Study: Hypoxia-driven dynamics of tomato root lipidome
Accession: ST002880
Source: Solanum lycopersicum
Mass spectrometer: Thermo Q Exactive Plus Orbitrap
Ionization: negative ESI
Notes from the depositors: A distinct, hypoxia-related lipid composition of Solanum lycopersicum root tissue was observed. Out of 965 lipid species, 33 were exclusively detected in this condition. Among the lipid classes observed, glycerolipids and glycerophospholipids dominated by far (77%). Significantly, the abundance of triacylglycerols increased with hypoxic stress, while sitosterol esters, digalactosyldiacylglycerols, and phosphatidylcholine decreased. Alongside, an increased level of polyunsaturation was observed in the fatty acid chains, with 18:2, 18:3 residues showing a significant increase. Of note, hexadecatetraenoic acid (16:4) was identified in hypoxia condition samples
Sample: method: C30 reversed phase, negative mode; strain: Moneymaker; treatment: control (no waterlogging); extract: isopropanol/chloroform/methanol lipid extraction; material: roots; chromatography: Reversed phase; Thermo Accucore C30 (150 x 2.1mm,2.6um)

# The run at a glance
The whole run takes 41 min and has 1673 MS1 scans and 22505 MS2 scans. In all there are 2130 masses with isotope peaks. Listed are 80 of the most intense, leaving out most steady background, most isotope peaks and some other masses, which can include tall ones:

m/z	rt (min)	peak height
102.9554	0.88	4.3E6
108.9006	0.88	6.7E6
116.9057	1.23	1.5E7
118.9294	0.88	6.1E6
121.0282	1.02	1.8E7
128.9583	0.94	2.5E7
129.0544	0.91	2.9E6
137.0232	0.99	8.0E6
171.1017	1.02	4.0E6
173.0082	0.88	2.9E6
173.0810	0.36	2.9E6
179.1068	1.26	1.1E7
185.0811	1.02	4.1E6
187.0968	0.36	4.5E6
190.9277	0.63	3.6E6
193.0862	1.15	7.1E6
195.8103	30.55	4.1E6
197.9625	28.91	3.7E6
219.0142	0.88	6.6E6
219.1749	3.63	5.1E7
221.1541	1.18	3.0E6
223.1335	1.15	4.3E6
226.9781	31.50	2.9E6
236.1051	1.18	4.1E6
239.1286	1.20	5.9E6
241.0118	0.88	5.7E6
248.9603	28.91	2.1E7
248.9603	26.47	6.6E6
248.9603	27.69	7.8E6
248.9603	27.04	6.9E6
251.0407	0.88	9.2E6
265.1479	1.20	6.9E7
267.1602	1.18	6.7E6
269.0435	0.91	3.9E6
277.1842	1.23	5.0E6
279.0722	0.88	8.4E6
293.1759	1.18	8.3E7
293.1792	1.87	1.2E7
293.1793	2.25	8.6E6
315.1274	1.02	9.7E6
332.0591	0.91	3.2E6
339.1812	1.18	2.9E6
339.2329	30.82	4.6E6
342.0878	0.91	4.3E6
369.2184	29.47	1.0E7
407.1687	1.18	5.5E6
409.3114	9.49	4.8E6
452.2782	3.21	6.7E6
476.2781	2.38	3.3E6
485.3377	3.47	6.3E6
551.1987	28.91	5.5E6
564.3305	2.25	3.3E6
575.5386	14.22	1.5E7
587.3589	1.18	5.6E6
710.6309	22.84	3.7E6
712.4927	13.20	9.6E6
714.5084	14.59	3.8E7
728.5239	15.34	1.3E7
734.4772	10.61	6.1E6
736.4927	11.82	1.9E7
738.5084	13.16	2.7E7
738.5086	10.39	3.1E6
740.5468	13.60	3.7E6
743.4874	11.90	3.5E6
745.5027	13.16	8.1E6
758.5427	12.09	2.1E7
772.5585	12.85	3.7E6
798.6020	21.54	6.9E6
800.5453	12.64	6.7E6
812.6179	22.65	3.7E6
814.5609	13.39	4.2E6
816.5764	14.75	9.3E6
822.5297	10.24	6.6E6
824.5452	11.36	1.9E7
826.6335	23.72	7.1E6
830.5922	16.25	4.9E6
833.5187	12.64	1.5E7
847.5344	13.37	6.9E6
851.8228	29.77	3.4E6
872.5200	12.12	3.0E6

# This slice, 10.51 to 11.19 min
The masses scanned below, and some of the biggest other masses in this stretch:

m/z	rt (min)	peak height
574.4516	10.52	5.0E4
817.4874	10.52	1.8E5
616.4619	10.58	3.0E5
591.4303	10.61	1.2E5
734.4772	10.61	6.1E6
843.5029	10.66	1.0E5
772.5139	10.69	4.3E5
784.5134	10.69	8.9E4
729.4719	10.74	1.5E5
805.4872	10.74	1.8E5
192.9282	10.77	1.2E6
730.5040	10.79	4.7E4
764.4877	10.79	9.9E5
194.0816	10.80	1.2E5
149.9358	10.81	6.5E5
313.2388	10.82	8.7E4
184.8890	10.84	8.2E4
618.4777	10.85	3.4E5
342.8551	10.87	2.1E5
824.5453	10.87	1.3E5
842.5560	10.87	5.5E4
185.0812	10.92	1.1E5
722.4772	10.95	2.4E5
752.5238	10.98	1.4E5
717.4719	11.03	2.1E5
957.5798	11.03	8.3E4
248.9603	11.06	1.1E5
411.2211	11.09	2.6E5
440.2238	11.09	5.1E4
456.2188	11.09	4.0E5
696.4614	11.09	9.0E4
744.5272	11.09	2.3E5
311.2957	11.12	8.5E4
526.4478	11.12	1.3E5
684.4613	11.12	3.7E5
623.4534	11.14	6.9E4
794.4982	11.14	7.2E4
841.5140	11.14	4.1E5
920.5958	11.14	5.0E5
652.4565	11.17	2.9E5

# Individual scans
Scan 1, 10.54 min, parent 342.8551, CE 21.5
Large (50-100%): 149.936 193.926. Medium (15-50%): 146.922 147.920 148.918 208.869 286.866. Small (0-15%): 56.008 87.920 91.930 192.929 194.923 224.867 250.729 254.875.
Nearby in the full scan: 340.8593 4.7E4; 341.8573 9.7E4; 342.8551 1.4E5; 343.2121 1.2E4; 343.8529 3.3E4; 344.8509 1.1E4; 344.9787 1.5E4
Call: Likely inorganic or metal-containing ion.

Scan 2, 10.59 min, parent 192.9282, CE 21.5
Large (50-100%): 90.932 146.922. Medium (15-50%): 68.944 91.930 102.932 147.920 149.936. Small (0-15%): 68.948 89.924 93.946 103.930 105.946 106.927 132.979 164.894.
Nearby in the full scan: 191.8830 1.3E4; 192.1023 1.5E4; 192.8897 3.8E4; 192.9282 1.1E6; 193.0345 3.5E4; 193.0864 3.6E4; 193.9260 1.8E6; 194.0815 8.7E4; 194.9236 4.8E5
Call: Likely inorganic or metal-containing ion.

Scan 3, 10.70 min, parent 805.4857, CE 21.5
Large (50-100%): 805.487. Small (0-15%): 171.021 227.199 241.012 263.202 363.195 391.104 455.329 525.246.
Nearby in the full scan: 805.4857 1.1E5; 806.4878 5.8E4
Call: C41H74O13P-; most likely C41H75O13P as [M-H]-. No structure assigned. Class: Glycerophospholipids.
Peak formulas, by exact mass: 805.487 C41H74O13P- precursor; 525.246 C23H42O11P-; 455.329 C26H48O4P-; 391.104 C19H19O9-; 363.195 C17H32O6P-; 263.202 C17H27O2-; 241.012 C6H10O8P-; 171.021 C7H8O3P-

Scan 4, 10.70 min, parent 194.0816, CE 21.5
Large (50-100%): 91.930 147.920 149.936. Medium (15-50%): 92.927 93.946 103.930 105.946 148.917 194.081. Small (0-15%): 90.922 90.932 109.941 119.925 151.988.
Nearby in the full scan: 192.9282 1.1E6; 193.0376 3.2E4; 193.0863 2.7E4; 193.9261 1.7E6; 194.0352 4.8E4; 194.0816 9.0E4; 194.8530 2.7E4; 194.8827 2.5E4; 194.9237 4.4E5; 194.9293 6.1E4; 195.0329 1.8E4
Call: Likely inorganic or metal-containing ion. The spectrum may be mixed.

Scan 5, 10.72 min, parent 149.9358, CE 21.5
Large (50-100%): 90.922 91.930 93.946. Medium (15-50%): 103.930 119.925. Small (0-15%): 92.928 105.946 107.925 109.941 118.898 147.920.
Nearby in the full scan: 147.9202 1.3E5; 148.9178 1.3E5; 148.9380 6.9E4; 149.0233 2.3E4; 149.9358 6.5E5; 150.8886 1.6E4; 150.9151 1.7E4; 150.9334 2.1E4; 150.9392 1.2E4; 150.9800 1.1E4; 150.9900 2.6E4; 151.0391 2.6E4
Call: Likely inorganic or metal-containing ion.

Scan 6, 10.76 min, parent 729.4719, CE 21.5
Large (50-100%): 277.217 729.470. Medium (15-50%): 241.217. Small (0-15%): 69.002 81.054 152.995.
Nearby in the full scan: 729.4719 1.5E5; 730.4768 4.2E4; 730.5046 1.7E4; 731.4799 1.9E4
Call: [M-H]- of PG 15:0_18:3, C39H71O10P (rule-based lipid annotation).
Peak formulas, by exact mass: 729.470 C39H70O10P- precursor; 277.217 C18H29O2-; 241.217 C15H29O2-; 152.995 C3H6O5P-

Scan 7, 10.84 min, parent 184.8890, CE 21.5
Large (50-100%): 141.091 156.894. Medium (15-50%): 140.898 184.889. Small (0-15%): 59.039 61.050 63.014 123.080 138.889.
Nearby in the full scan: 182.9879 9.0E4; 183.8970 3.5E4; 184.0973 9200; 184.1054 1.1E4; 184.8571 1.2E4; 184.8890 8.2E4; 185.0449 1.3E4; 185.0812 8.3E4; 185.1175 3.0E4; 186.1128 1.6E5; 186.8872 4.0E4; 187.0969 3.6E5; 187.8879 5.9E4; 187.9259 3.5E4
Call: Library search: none. Formula: undetermined. Losses from the precursor: CO to 156.894, CO2 to 140.898. The spectrum may be mixed.

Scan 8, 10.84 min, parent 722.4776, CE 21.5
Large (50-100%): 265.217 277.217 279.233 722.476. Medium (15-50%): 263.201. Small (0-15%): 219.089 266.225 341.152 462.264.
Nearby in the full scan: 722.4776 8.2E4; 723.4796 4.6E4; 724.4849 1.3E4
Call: Level 3: PE 35:5 | C40H70NO8P | [M-H]-.
Peak formulas, by exact mass: 722.476 C40H69NO8P- precursor; 341.152 C17H26O5P-; 279.233 C18H31O2-; 277.217 C18H29O2-; 265.217 C17H29O2-; 263.201 C17H27O2-

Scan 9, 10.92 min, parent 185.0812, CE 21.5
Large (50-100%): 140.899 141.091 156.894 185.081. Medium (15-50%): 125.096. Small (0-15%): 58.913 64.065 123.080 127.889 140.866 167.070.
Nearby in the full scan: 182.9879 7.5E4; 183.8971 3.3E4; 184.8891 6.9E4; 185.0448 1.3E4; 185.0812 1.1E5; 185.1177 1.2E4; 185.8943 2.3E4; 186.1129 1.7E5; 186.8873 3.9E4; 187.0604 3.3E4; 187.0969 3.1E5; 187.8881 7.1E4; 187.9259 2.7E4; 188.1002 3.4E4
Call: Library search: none. Formula: undetermined. Losses from the precursor: H2O to 167.070, CO2 to 141.091.

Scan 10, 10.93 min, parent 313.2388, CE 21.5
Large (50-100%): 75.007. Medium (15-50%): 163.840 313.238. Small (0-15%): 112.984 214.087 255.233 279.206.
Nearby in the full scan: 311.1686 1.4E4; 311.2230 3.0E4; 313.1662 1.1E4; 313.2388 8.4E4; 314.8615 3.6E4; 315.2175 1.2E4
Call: C18H33O4-; most likely C18H34O4 as [M-H]-. No structure assigned. Much of the strong signal is not assigned to this ion.

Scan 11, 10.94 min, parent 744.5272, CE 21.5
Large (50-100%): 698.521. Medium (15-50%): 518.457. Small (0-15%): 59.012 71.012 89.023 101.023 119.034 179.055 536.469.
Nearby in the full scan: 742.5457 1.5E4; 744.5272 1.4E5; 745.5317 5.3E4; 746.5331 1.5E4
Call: Ion formula C40H74NO11-; adduct and structure open. Class: Sphingolipids.
Peak formulas, by exact mass: 698.521 C39H72NO9- (CH2O2 lost); 536.469 C33H62NO4-; 518.457 C33H60NO3-

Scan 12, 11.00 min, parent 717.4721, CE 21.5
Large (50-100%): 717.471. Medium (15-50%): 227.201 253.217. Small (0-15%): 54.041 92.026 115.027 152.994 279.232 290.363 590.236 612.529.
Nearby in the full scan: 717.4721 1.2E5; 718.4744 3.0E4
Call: PG 16:1_16:1, C38H71O10P, [M-H]-; phosphatidylglycerol (or its isomer BMP) by its class-specific fragments.
Peak formulas, by exact mass: 717.471 C38H70O10P- precursor; 279.232 C18H31O2-; 253.217 C16H29O2-

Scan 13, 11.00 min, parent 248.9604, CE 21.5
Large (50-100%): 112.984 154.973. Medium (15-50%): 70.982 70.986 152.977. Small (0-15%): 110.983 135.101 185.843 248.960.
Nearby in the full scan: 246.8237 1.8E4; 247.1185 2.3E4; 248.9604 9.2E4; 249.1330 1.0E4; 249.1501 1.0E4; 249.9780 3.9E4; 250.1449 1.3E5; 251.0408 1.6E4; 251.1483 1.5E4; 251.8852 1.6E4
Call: Likely inorganic or metal-containing ion.

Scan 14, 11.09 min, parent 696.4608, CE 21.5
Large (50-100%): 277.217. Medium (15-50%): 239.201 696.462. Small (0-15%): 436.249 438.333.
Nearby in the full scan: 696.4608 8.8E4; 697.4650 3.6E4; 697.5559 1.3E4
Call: Ion formula probably C38H67NO8P-.
Peak formulas, by exact mass: 696.462 C38H67NO8P- precursor; 277.217 C18H29O2-; 239.201 C15H27O2-

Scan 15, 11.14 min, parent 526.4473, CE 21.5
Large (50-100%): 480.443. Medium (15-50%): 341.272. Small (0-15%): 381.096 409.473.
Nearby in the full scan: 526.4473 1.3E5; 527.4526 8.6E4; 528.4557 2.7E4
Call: Ion formula C31H60NO5-; adduct and structure open.
Peak formulas, by exact mass: 480.443 C30H58NO3- (CH2O2 lost)

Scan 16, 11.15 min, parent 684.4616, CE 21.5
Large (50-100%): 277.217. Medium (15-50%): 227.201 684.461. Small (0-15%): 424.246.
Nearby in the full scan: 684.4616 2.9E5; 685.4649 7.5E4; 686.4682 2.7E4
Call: C37H67NO8P-; most likely C37H68NO8P as [M-H]-. No structure assigned. Class: Glycerophospholipids.
Peak formulas, by exact mass: 684.461 C37H67NO8P- precursor; 424.246 C19H39NO7P-; 277.217 C18H29O2-; 227.201 C14H27O2-

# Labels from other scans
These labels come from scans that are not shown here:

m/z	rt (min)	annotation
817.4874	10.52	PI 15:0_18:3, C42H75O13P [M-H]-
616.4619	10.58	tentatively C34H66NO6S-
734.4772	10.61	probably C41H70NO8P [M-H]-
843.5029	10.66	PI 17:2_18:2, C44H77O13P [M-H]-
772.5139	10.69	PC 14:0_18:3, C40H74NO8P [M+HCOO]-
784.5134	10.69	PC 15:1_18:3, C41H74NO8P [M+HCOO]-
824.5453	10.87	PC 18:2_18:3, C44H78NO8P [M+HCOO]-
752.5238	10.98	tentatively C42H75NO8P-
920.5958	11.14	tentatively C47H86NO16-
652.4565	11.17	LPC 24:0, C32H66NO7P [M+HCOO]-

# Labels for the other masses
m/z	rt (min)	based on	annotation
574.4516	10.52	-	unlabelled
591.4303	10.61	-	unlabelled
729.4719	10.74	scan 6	PG 15:0_18:3 or its isomer BMP, C39H71O10P [M-H]-
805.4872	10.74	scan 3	probably C41H75O13P [M-H]-
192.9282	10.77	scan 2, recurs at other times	probably an inorganic or metal-containing ion (perhaps background, or a peak's tail)
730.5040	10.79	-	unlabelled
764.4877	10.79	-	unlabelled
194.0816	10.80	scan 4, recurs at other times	probably an inorganic or metal-containing ion (perhaps background, or a peak's tail)
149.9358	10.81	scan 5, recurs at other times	probably an inorganic or metal-containing ion (perhaps background, or a peak's tail)
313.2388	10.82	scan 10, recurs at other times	probably C18H34O4 [M-H]- (the spectrum may be mixed) (perhaps background, or a peak's tail)
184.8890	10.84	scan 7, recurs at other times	unlabelled (perhaps background, or a peak's tail)
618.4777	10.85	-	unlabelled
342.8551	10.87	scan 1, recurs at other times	probably an inorganic or metal-containing ion (perhaps background, or a peak's tail)
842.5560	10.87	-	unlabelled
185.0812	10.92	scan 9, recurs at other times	unlabelled (perhaps background, or a peak's tail)
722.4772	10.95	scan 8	PE 35:5, C40H70NO8P [M-H]-
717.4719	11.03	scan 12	PG 16:1_16:1 or its isomer BMP, C38H71O10P [M-H]-
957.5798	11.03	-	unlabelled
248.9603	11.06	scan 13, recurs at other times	probably an inorganic or metal-containing ion (perhaps background, or a peak's tail)
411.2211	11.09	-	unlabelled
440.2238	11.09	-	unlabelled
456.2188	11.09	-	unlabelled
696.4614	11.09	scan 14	tentatively C38H67NO8P-
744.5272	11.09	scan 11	C40H74NO11-
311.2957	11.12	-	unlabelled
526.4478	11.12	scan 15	C31H60NO5-
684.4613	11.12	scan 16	probably C37H68NO8P [M-H]-
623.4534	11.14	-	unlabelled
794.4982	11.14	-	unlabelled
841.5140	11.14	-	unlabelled